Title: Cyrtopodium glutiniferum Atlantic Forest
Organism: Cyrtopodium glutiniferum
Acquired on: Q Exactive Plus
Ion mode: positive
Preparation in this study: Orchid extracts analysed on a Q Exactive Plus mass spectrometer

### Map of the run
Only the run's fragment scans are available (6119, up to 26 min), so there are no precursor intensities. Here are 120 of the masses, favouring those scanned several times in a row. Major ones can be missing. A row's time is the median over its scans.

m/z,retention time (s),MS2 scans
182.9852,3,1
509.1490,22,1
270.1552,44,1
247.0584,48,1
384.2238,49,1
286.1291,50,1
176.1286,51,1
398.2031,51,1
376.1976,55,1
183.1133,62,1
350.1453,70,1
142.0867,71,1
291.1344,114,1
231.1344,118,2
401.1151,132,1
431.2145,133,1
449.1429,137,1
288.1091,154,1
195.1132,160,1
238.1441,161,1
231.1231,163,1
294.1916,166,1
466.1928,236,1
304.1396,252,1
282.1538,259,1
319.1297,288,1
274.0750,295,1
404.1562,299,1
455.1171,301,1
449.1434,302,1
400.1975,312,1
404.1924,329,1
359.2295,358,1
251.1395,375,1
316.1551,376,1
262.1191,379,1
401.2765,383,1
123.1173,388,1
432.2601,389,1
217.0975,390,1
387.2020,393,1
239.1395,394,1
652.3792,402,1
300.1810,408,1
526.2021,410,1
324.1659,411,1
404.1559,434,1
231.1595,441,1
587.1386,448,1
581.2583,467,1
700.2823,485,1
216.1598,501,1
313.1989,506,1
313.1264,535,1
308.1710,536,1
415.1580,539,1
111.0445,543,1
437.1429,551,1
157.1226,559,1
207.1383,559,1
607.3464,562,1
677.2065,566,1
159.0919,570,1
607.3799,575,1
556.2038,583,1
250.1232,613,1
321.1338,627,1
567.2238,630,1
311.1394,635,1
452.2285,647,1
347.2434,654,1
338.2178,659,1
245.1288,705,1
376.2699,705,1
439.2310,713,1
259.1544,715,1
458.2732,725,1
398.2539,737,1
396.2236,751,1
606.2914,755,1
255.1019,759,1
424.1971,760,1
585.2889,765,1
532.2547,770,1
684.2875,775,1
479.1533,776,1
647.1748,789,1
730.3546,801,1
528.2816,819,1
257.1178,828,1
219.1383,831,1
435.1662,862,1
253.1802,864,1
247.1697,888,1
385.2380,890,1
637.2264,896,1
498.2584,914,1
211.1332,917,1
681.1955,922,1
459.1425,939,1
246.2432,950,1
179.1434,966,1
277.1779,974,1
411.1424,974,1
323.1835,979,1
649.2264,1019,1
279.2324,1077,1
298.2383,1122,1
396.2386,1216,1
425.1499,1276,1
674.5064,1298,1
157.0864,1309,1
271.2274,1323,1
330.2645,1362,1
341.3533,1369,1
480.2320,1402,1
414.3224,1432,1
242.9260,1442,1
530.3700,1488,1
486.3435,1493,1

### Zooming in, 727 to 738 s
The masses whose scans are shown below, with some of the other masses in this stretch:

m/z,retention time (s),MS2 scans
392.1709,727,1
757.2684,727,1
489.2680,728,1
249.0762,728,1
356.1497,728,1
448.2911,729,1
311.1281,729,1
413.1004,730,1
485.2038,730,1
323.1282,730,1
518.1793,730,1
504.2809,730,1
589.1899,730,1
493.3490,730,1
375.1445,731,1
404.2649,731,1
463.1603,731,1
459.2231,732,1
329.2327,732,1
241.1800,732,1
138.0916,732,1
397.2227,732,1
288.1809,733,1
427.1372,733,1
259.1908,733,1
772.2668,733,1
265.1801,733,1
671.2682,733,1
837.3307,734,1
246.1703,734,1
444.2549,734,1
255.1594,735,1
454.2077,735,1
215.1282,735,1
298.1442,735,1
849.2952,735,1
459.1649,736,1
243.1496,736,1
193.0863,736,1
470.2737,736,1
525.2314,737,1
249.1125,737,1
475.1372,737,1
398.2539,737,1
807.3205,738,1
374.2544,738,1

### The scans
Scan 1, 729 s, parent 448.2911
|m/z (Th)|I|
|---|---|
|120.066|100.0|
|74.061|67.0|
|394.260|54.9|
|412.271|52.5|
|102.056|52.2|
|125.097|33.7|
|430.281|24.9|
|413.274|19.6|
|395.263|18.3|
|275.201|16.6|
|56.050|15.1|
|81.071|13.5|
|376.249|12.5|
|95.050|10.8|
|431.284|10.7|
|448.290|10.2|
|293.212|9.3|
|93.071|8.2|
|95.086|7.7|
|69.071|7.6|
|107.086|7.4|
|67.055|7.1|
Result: Best ion formula, uncertain: C22H42NO8+.
Assigned peaks: m/z 56.050 C3H6N+; m/z 67.055 C5H7+; m/z 69.071 C5H9+; m/z 74.061 C3H8NO+; m/z 81.071 C6H9+; m/z 93.071 C7H9+; m/z 95.050 C6H7O+; m/z 95.086 C7H11+; m/z 102.056 C4H8NO2+; m/z 107.086 C8H11+; m/z 120.066 C4H10NO3+; m/z 125.097 C8H13O+; m/z 394.260 C22H36NO5+ loss of 3 H2O; m/z 412.271 C22H38NO6+ loss of 2 H2O; m/z 430.281 C22H40NO7+ loss of H2O; m/z 448.290 C22H42NO8+ precursor

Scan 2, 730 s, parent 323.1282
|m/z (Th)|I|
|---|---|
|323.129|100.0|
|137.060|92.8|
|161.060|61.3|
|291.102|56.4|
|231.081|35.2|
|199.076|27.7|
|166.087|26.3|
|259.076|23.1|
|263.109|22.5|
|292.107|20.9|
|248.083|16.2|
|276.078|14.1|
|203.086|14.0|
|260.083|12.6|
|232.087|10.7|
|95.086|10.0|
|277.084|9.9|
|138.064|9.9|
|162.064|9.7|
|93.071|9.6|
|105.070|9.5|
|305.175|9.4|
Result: Best ion formula, uncertain: C20H19O4+.
Assigned peaks: m/z 93.071 C7H9+; m/z 95.086 C7H11+; m/z 105.070 C8H9+; m/z 137.060 C8H9O2+ loss of C12H10O2; m/z 161.060 C10H9O2+ loss of C10H10O2; m/z 199.076 C13H11O2+ loss of C7H8O2; m/z 231.081 C17H11O+ loss of C3H8O3; m/z 259.076 C18H11O2+; m/z 263.109 C18H15O2+ loss of C2H4O2; m/z 291.102 C19H15O3+ loss of CH4O; m/z 323.129 C20H19O4+ precursor

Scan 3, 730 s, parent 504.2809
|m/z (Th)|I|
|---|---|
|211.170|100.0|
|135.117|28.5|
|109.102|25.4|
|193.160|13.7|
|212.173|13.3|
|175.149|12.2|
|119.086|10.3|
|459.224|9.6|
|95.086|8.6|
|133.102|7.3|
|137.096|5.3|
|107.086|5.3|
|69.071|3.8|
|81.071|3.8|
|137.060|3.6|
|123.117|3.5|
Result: Likely formula C24H38O10 ([M+NH4]+, ion C24H42NO10+).
Assigned peaks: m/z 95.086 C7H11+; m/z 107.086 C8H11+; m/z 109.102 C8H13+; m/z 119.086 C9H11+; m/z 133.102 C10H13+; m/z 135.117 C10H15+; m/z 137.096 C9H13O+; m/z 175.149 C13H19+; m/z 193.160 C13H21O+; m/z 211.170 C13H23O2+; m/z 459.224 C22H35O10+ loss of C2H7N

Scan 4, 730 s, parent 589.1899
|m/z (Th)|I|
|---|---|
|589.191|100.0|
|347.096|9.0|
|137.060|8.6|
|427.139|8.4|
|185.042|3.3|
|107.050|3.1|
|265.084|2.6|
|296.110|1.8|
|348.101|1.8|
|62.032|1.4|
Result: Likely formula C27H34O13 ([M+Na]+, ion C27H34NaO13+).
Assigned peaks: m/z 107.050 C7H7O+; m/z 137.060 C8H9O2+; m/z 185.042 C6H10NaO5+; m/z 347.096 C12H20NaO10+; m/z 427.139 C21H24NaO8+ loss of C6H10O5; m/z 589.191 C27H34NaO13+ precursor

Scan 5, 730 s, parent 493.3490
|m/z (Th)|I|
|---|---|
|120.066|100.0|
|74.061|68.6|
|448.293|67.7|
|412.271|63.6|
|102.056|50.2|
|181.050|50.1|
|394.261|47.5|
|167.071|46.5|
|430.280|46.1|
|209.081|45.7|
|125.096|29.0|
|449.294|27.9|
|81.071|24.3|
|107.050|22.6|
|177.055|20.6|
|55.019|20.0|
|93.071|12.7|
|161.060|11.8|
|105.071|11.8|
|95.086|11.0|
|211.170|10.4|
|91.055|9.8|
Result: Mass differences fit C2H7N to 448.293. Small ions: 167.071 C9H11O3+, 125.096 C8H13O+, 120.066 C4H10NO3+, 107.050 C7H7O+, 105.071 C8H9+, 102.056 C4H8NO2+, 95.086 C7H11+, 93.071 C7H9+, 91.055 C7H7+, 81.071 C6H9+.

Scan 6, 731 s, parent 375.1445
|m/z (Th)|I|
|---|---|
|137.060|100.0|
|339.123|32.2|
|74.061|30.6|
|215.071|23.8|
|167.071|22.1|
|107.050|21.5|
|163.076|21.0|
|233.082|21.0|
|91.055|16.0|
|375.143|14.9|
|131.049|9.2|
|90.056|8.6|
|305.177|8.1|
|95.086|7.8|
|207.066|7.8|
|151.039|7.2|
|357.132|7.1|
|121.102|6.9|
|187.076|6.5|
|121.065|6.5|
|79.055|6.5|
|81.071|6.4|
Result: Likely formula C20H22O7 ([M+H]+, ion C20H23O7+).
Assigned peaks: m/z 79.055 C6H7+; m/z 81.071 C6H9+; m/z 91.055 C7H7+; m/z 95.086 C7H11+; m/z 107.050 C7H7O+; m/z 121.065 C8H9O+; m/z 121.102 C9H13+; m/z 131.049 C9H7O+; m/z 137.060 C8H9O2+; m/z 151.039 C8H7O3+; m/z 163.076 C10H11O2+; m/z 167.071 C9H11O3+; m/z 187.076 C12H11O2+ loss of C8H12O5; m/z 207.066 C11H11O4+ loss of C9H12O3; m/z 215.071 C13H11O3+ loss of C7H12O4; m/z 233.082 C13H13O4+ loss of C7H10O3; m/z 375.143 C20H23O7+ precursor

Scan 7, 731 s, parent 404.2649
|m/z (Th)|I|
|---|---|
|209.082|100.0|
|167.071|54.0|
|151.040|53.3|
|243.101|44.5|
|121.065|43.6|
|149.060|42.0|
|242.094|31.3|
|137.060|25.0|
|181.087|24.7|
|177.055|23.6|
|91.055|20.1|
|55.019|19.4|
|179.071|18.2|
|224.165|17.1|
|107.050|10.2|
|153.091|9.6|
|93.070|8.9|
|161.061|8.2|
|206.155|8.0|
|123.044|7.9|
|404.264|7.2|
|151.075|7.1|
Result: Best ion formula, uncertain: C20H38NO7+.
Assigned peaks: m/z 55.019 C3H3O+; m/z 91.055 C7H7+; m/z 93.070 C7H9+; m/z 107.050 C7H7O+; m/z 121.065 C8H9O+; m/z 123.044 C7H7O2+; m/z 137.060 C8H9O2+; m/z 149.060 C9H9O2+; m/z 151.040 C8H7O3+; m/z 151.075 C9H11O2+; m/z 153.091 C9H13O2+; m/z 161.061 C10H9O2+; m/z 167.071 C9H11O3+; m/z 177.055 C10H9O3+; m/z 179.071 C10H11O3+; m/z 181.087 C10H13O3+; m/z 206.155 C13H20NO+; m/z 209.082 C11H13O4+; m/z 224.165 C13H22NO2+ loss of C7H16O5; m/z 404.264 C20H38NO7+ precursor

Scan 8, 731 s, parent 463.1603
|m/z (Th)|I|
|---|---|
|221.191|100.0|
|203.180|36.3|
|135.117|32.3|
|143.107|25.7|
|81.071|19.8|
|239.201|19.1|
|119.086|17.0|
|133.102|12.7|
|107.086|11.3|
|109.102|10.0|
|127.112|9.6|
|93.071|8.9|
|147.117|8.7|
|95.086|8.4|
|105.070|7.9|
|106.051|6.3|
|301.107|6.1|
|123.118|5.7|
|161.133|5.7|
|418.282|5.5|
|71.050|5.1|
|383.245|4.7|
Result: Ranked ion formulas (unconfirmed): C23H27O10+ 0.86. If C23H27O10+: fragments: 203.180 C15H23+, 161.133 C12H17+, 147.117 C11H15+, 143.107 C8H15O2+, 135.117 C10H15+, 133.102 C10H13+, 127.112 C8H15O+, 123.118 C9H15+, 119.086 C9H11+, 109.102 C8H13+, 107.086 C8H11+, 105.070 C8H9+, 95.086 C7H11+, 93.071 C7H9+, 81.071 C6H9+, 71.050 C4H7O+.

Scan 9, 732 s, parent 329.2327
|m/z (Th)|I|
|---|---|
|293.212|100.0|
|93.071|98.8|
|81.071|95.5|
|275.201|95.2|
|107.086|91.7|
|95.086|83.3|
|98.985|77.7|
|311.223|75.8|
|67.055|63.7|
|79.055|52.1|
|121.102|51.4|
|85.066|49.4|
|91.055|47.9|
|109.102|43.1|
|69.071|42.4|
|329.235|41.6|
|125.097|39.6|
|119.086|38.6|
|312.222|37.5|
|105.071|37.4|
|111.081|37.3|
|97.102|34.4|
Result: Composition C18H33O5+; not identified further.
Assigned peaks: m/z 67.055 C5H7+; m/z 69.071 C5H9+; m/z 79.055 C6H7+; m/z 81.071 C6H9+; m/z 85.066 C5H9O+; m/z 91.055 C7H7+; m/z 93.071 C7H9+; m/z 95.086 C7H11+; m/z 97.102 C7H13+; m/z 105.071 C8H9+; m/z 107.086 C8H11+; m/z 109.102 C8H13+; m/z 111.081 C7H11O+; m/z 119.086 C9H11+; m/z 121.102 C9H13+; m/z 125.097 C8H13O+; m/z 275.201 C18H27O2+ loss of 3 H2O; m/z 293.212 C18H29O3+ loss of 2 H2O; m/z 311.223 C18H31O4+ loss of H2O; m/z 329.235 C18H33O5+ precursor

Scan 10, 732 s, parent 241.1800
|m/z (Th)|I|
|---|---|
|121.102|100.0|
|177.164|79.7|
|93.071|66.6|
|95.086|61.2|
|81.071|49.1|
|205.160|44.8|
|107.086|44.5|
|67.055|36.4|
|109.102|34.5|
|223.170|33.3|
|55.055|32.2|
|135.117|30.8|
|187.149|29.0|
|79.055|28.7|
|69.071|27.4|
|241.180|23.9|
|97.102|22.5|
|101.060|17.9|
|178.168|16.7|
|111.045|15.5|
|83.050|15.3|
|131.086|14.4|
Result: Composition C14H25O3+; not identified further.
Assigned peaks: m/z 55.055 C4H7+ loss of C10H18O3; m/z 67.055 C5H7+ loss of C9H18O3; m/z 69.071 C5H9+ loss of C9H16O3; m/z 79.055 C6H7+ loss of C8H18O3; m/z 81.071 C6H9+ loss of C8H16O3; m/z 83.050 C5H7O+ loss of C9H18O2; m/z 93.071 C7H9+ loss of C7H16O3; m/z 95.086 C7H11+ loss of C7H14O3; m/z 97.102 C7H13+ loss of C7H12O3; m/z 101.060 C5H9O2+ loss of C9H16O; m/z 107.086 C8H11+ loss of C6H14O3; m/z 109.102 C8H13+ loss of C6H12O3; m/z 111.045 C6H7O2+ loss of C8H18O; m/z 121.102 C9H13+ loss of C5H12O3; m/z 131.086 C10H11+; m/z 135.117 C10H15+ loss of C4H10O3; m/z 177.164 C13H21+ loss of CH2O2 + H2O; m/z 187.149 C14H19+ loss of 3 H2O; m/z 205.160 C14H21O+ loss of 2 H2O; m/z 223.170 C14H23O2+ loss of H2O; m/z 241.180 C14H25O3+ precursor

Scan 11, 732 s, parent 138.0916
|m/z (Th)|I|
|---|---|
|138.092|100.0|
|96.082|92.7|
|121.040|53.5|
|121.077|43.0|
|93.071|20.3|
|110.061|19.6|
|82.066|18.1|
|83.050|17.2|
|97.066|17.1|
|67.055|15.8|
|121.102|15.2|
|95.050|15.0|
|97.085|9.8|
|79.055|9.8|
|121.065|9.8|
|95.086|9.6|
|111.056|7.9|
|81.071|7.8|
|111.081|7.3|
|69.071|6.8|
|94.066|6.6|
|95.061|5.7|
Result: Composition C8H12NO+; not identified further.
Assigned peaks: m/z 67.055 C5H7+ loss of C3H5NO; m/z 69.071 C5H9+ loss of C3H3NO; m/z 79.055 C6H7+ loss of C2H5NO; m/z 81.071 C6H9+ loss of C2H3NO; m/z 82.066 C5H8N+ loss of C3H4O; m/z 83.050 C5H7O+ loss of C3H5N; m/z 93.071 C7H9+ loss of CH3NO; m/z 94.066 C6H8N+ loss of C2H4O; m/z 95.050 C6H7O+ loss of C2H5N; m/z 95.086 C7H11+ loss of HNCO; m/z 96.082 C6H10N+ loss of C2H2O; m/z 97.066 C6H9O+ loss of C2H3N; m/z 110.061 C6H8NO+ loss of C2H4; m/z 111.081 C7H11O+ loss of HCN; m/z 121.065 C8H9O+ loss of NH3; m/z 138.092 C8H12NO+ precursor

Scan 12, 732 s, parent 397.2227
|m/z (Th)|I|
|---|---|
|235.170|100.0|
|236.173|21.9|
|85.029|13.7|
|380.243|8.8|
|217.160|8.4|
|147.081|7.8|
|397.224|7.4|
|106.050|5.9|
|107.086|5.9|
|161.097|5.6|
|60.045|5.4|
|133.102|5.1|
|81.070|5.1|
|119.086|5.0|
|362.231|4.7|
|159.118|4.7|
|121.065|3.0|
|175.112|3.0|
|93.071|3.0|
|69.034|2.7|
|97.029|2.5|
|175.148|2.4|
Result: Likely formula C21H32O7 ([M+H]+, ion C21H33O7+). Class: Prenol lipids.
Assigned peaks: m/z 81.070 C6H9+; m/z 85.029 C4H5O2+; m/z 107.086 C8H11+; m/z 119.086 C9H11+; m/z 133.102 C10H13+; m/z 147.081 C10H11O+; m/z 159.118 C12H15+; m/z 161.097 C11H13O+; m/z 217.160 C15H21O+ loss of C6H12O6; m/z 235.170 C15H23O2+ loss of C6H10O5; m/z 397.224 C21H33O7+ precursor

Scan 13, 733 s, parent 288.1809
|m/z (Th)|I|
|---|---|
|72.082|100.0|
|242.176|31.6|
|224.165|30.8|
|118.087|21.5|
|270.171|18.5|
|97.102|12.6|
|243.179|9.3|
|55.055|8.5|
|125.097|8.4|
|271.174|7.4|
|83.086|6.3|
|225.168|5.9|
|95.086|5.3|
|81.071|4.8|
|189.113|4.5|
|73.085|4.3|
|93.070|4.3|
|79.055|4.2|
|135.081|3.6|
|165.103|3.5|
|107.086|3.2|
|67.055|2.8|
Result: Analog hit: 3-hydroxynonanoyl valine | CCCCCCC(O)CC(=O)NC(C(=O)O)C(C)C | [M+H]+ | delta +13.9793 | +O -H2. So [M+H]+ of C14H25NO5. The scaffold is a hypothesis.
Assigned peaks: m/z 55.055 C4H7+; m/z 67.055 C5H7+; m/z 72.082 C4H10N+; m/z 79.055 C6H7+; m/z 81.071 C6H9+; m/z 93.070 C7H9+ loss of C7H17NO5; m/z 95.086 C7H11+ loss of C7H15NO5; m/z 97.102 C7H13+ loss of C7H13NO5; m/z 118.087 C5H12NO2+ loss of C9H14O3; m/z 125.097 C8H13O+ loss of C6H13NO4; m/z 135.081 C9H11O+; m/z 224.165 C13H22NO2+ loss of CH2O2 + H2O; m/z 242.176 C13H24NO3+ loss of CH2O2; m/z 270.171 C14H24NO4+ loss of H2O

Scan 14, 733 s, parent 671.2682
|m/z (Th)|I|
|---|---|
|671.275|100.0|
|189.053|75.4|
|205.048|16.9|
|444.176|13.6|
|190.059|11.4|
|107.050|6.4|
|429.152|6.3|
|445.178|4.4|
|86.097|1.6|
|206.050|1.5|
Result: Likely formula C33H44O13 ([M+Na]+, ion C33H44NaO13+).
Assigned peaks: m/z 107.050 C7H7O+; m/z 189.053 C9H10NaO3+; m/z 205.048 C9H10NaO4+; m/z 671.275 C33H44NaO13+ precursor

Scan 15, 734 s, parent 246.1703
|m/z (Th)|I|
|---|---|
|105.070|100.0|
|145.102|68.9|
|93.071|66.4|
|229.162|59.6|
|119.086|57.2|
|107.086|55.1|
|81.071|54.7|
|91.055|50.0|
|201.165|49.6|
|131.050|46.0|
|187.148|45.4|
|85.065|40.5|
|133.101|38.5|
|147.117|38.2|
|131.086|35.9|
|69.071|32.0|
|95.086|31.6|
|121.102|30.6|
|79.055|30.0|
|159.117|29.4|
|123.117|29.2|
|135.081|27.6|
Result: Composition C12H24NO4+; not identified further.
Assigned peaks: m/z 69.071 C5H9+ loss of C7H15NO4; m/z 79.055 C6H7+; m/z 81.071 C6H9+ loss of C6H15NO4; m/z 85.065 C5H9O+ loss of C7H15NO3; m/z 91.055 C7H7+; m/z 93.071 C7H9+; m/z 95.086 C7H11+ loss of C5H13NO4; m/z 105.070 C8H9+; m/z 107.086 C8H11+; m/z 119.086 C9H11+; m/z 121.102 C9H13+; m/z 123.117 C9H15+ loss of C3H9NO4; m/z 131.050 C9H7O+; m/z 131.086 C10H11+; m/z 133.101 C10H13+; m/z 135.081 C9H11O+; m/z 145.102 C11H13+; m/z 147.117 C11H15+

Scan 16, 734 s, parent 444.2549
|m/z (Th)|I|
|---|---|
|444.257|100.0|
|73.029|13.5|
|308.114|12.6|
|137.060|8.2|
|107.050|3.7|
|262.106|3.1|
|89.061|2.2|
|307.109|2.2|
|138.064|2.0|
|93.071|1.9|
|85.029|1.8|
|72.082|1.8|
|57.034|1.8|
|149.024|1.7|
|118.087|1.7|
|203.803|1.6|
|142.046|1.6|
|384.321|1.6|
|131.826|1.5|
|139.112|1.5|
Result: Small ions: 139.112 C9H15O+, 118.087 C5H12NO2+, 107.050 C7H7O+, 93.071 C7H9+, 89.061 C4H9O2+, 85.029 C4H5O2+, 73.029 C3H5O2+.

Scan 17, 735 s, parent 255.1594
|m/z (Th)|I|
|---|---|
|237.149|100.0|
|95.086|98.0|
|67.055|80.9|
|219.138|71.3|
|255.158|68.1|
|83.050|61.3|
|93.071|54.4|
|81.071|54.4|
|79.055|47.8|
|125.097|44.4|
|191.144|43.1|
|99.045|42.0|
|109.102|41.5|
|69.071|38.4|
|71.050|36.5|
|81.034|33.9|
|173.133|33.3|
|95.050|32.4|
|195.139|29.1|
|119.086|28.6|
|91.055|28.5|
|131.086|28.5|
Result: Mass differences fit H2O to 237.149, 2 H2O to 219.138, CH2O2 + H2O to 191.144, C6H10O4 to 109.102. Small ions: 125.097 C8H13O+, 119.086 C9H11+, 109.102 C8H13+, 99.045 C5H7O2+, 95.086 C7H11+, 95.050 C6H7O+, 93.071 C7H9+, 91.055 C7H7+, 83.050 C5H7O+, 81.071 C6H9+, 81.034 C5H5O+, 79.055 C6H7+, 71.050 C4H7O+, 69.071 C5H9+, 67.055 C5H7+.

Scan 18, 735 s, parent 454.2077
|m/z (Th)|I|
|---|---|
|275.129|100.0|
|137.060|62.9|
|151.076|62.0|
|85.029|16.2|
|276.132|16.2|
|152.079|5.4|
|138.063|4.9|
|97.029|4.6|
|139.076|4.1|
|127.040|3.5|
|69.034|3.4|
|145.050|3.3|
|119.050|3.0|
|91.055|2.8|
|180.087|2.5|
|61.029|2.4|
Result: Likely formula C22H28O9 ([M+NH4]+, ion C22H32NO9+). Class: Stilbenes.
Assigned peaks: m/z 85.029 C4H5O2+; m/z 97.029 C5H5O2+; m/z 137.060 C8H9O2+; m/z 139.076 C8H11O2+; m/z 151.076 C9H11O2+; m/z 275.129 C16H19O4+ loss of C6H13NO5
Possible structures for C22H28O9 [M+NH4]+ (probability): COc1cc(O)cc(CCc2cc(OC)cc(OC3OC(CO)C(O)C(O)C3O)c2)c1, p=0.09; COc1cc(CCc2cccc(O)c2OC)cc(OC2OC(CO)C(O)C(O)C2O)c1 (in silico), p=0.04; other, p=0.87

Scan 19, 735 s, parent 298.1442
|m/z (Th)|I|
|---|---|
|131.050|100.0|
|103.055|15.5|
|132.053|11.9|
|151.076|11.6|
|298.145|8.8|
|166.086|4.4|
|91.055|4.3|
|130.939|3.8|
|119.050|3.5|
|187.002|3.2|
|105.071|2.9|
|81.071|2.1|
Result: Composition C18H20NO3+; not identified further.
Assigned peaks: m/z 91.055 C7H7+; m/z 103.055 C8H7+ loss of C10H13NO3; m/z 131.050 C9H7O+ loss of C9H13NO2; m/z 151.076 C9H11O2+ loss of C9H9NO; m/z 166.086 C9H12NO2+ loss of C9H8O; m/z 298.145 C18H20NO3+ precursor

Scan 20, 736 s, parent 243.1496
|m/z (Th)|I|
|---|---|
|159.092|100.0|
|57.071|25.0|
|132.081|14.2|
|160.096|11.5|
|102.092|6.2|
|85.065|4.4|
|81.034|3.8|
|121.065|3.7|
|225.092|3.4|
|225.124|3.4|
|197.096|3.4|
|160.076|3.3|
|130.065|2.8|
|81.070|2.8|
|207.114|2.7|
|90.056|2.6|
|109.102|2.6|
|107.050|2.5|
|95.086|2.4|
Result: Composition C15H19N2O+; not identified further.
Assigned peaks: m/z 57.071 C4H9+ loss of C11H10N2O; m/z 85.065 C5H9O+ loss of C10H10N2; m/z 102.092 C5H12NO+ loss of C10H7N; m/z 132.081 C9H10N+ loss of C6H9NO; m/z 159.092 C10H11N2+ loss of C5H8O

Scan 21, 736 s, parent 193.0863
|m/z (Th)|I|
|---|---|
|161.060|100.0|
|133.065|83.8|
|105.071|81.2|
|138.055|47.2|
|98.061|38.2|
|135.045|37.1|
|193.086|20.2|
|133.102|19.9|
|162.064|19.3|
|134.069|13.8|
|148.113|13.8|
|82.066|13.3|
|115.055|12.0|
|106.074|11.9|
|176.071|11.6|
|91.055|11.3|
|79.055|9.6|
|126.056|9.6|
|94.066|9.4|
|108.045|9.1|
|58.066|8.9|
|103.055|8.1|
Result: Composition C11H13O3+; not identified further.
Assigned peaks: m/z 79.055 C6H7+ loss of C5H6O3; m/z 91.055 C7H7+ loss of C4H6O3; m/z 103.055 C8H7+ loss of C3H6O3; m/z 105.071 C8H9+ loss of C3H4O3; m/z 115.055 C9H7+ loss of C2H6O3; m/z 133.065 C9H9O+ loss of C2H4O2; m/z 135.045 C8H7O2+ loss of C3H6O; m/z 161.060 C10H9O2+ loss of CH4O; m/z 193.086 C11H13O3+ precursor

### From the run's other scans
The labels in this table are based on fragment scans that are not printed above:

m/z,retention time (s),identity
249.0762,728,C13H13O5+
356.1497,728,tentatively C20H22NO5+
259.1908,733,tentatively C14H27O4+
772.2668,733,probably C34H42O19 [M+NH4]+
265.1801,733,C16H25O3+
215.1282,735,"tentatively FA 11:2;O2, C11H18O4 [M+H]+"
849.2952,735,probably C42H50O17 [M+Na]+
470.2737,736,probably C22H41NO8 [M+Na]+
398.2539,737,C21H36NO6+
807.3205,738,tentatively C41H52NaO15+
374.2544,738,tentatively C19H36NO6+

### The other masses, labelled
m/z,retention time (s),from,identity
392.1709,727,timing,probably [M+NH4]+ of the molecule that gives 375.1445 (C20H22O7)
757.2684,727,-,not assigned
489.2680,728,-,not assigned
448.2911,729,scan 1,tentatively C22H42NO8+
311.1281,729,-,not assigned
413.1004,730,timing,probably [M+K]+ of the molecule that gives 375.1445 (C20H22O7)
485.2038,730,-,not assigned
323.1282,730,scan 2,tentatively C20H19O4+
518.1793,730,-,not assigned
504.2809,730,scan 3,probably C24H38O10 [M+NH4]+
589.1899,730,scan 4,probably C27H34O13 [M+Na]+
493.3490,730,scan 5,not assigned
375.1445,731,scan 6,probably C20H22O7 [M+H]+
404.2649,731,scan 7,tentatively C20H38NO7+
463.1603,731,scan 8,not assigned
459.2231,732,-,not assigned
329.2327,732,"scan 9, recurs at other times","C18H33O5+ (perhaps background, or a peak's tail)"
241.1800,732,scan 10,C14H25O3+
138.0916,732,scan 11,C8H12NO+
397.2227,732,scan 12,probably C21H32O7 [M+H]+
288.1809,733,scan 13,probably C14H25NO5 [M+H]+
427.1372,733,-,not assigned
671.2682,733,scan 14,probably C33H44O13 [M+Na]+
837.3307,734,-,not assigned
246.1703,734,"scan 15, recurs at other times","C12H24NO4+ (perhaps background, or a peak's tail)"
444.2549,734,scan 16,not assigned
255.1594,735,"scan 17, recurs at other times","not assigned (perhaps background, or a peak's tail)"
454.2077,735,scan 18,probably C22H28O9 [M+NH4]+
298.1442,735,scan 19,C18H20NO3+
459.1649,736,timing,probably [M+Na]+ of the molecule that gives 454.2077 (C22H28O9)
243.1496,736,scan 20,C15H19N2O+
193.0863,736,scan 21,C11H13O3+
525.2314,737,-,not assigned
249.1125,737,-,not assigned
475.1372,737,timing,probably [M+K]+ of the molecule that gives 454.2077 (C22H28O9)

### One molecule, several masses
- At 731 s, 3 masses probably come from one molecule, C20H22O7: 375.1445 [M+H]+, 392.1709 [M+NH4]+ and 413.1004 [M+K]+.
- At 735 s, 3 masses probably come from one molecule, C22H28O9: 454.2077 [M+NH4]+, 459.1649 [M+Na]+ and 475.1372 [M+K]+.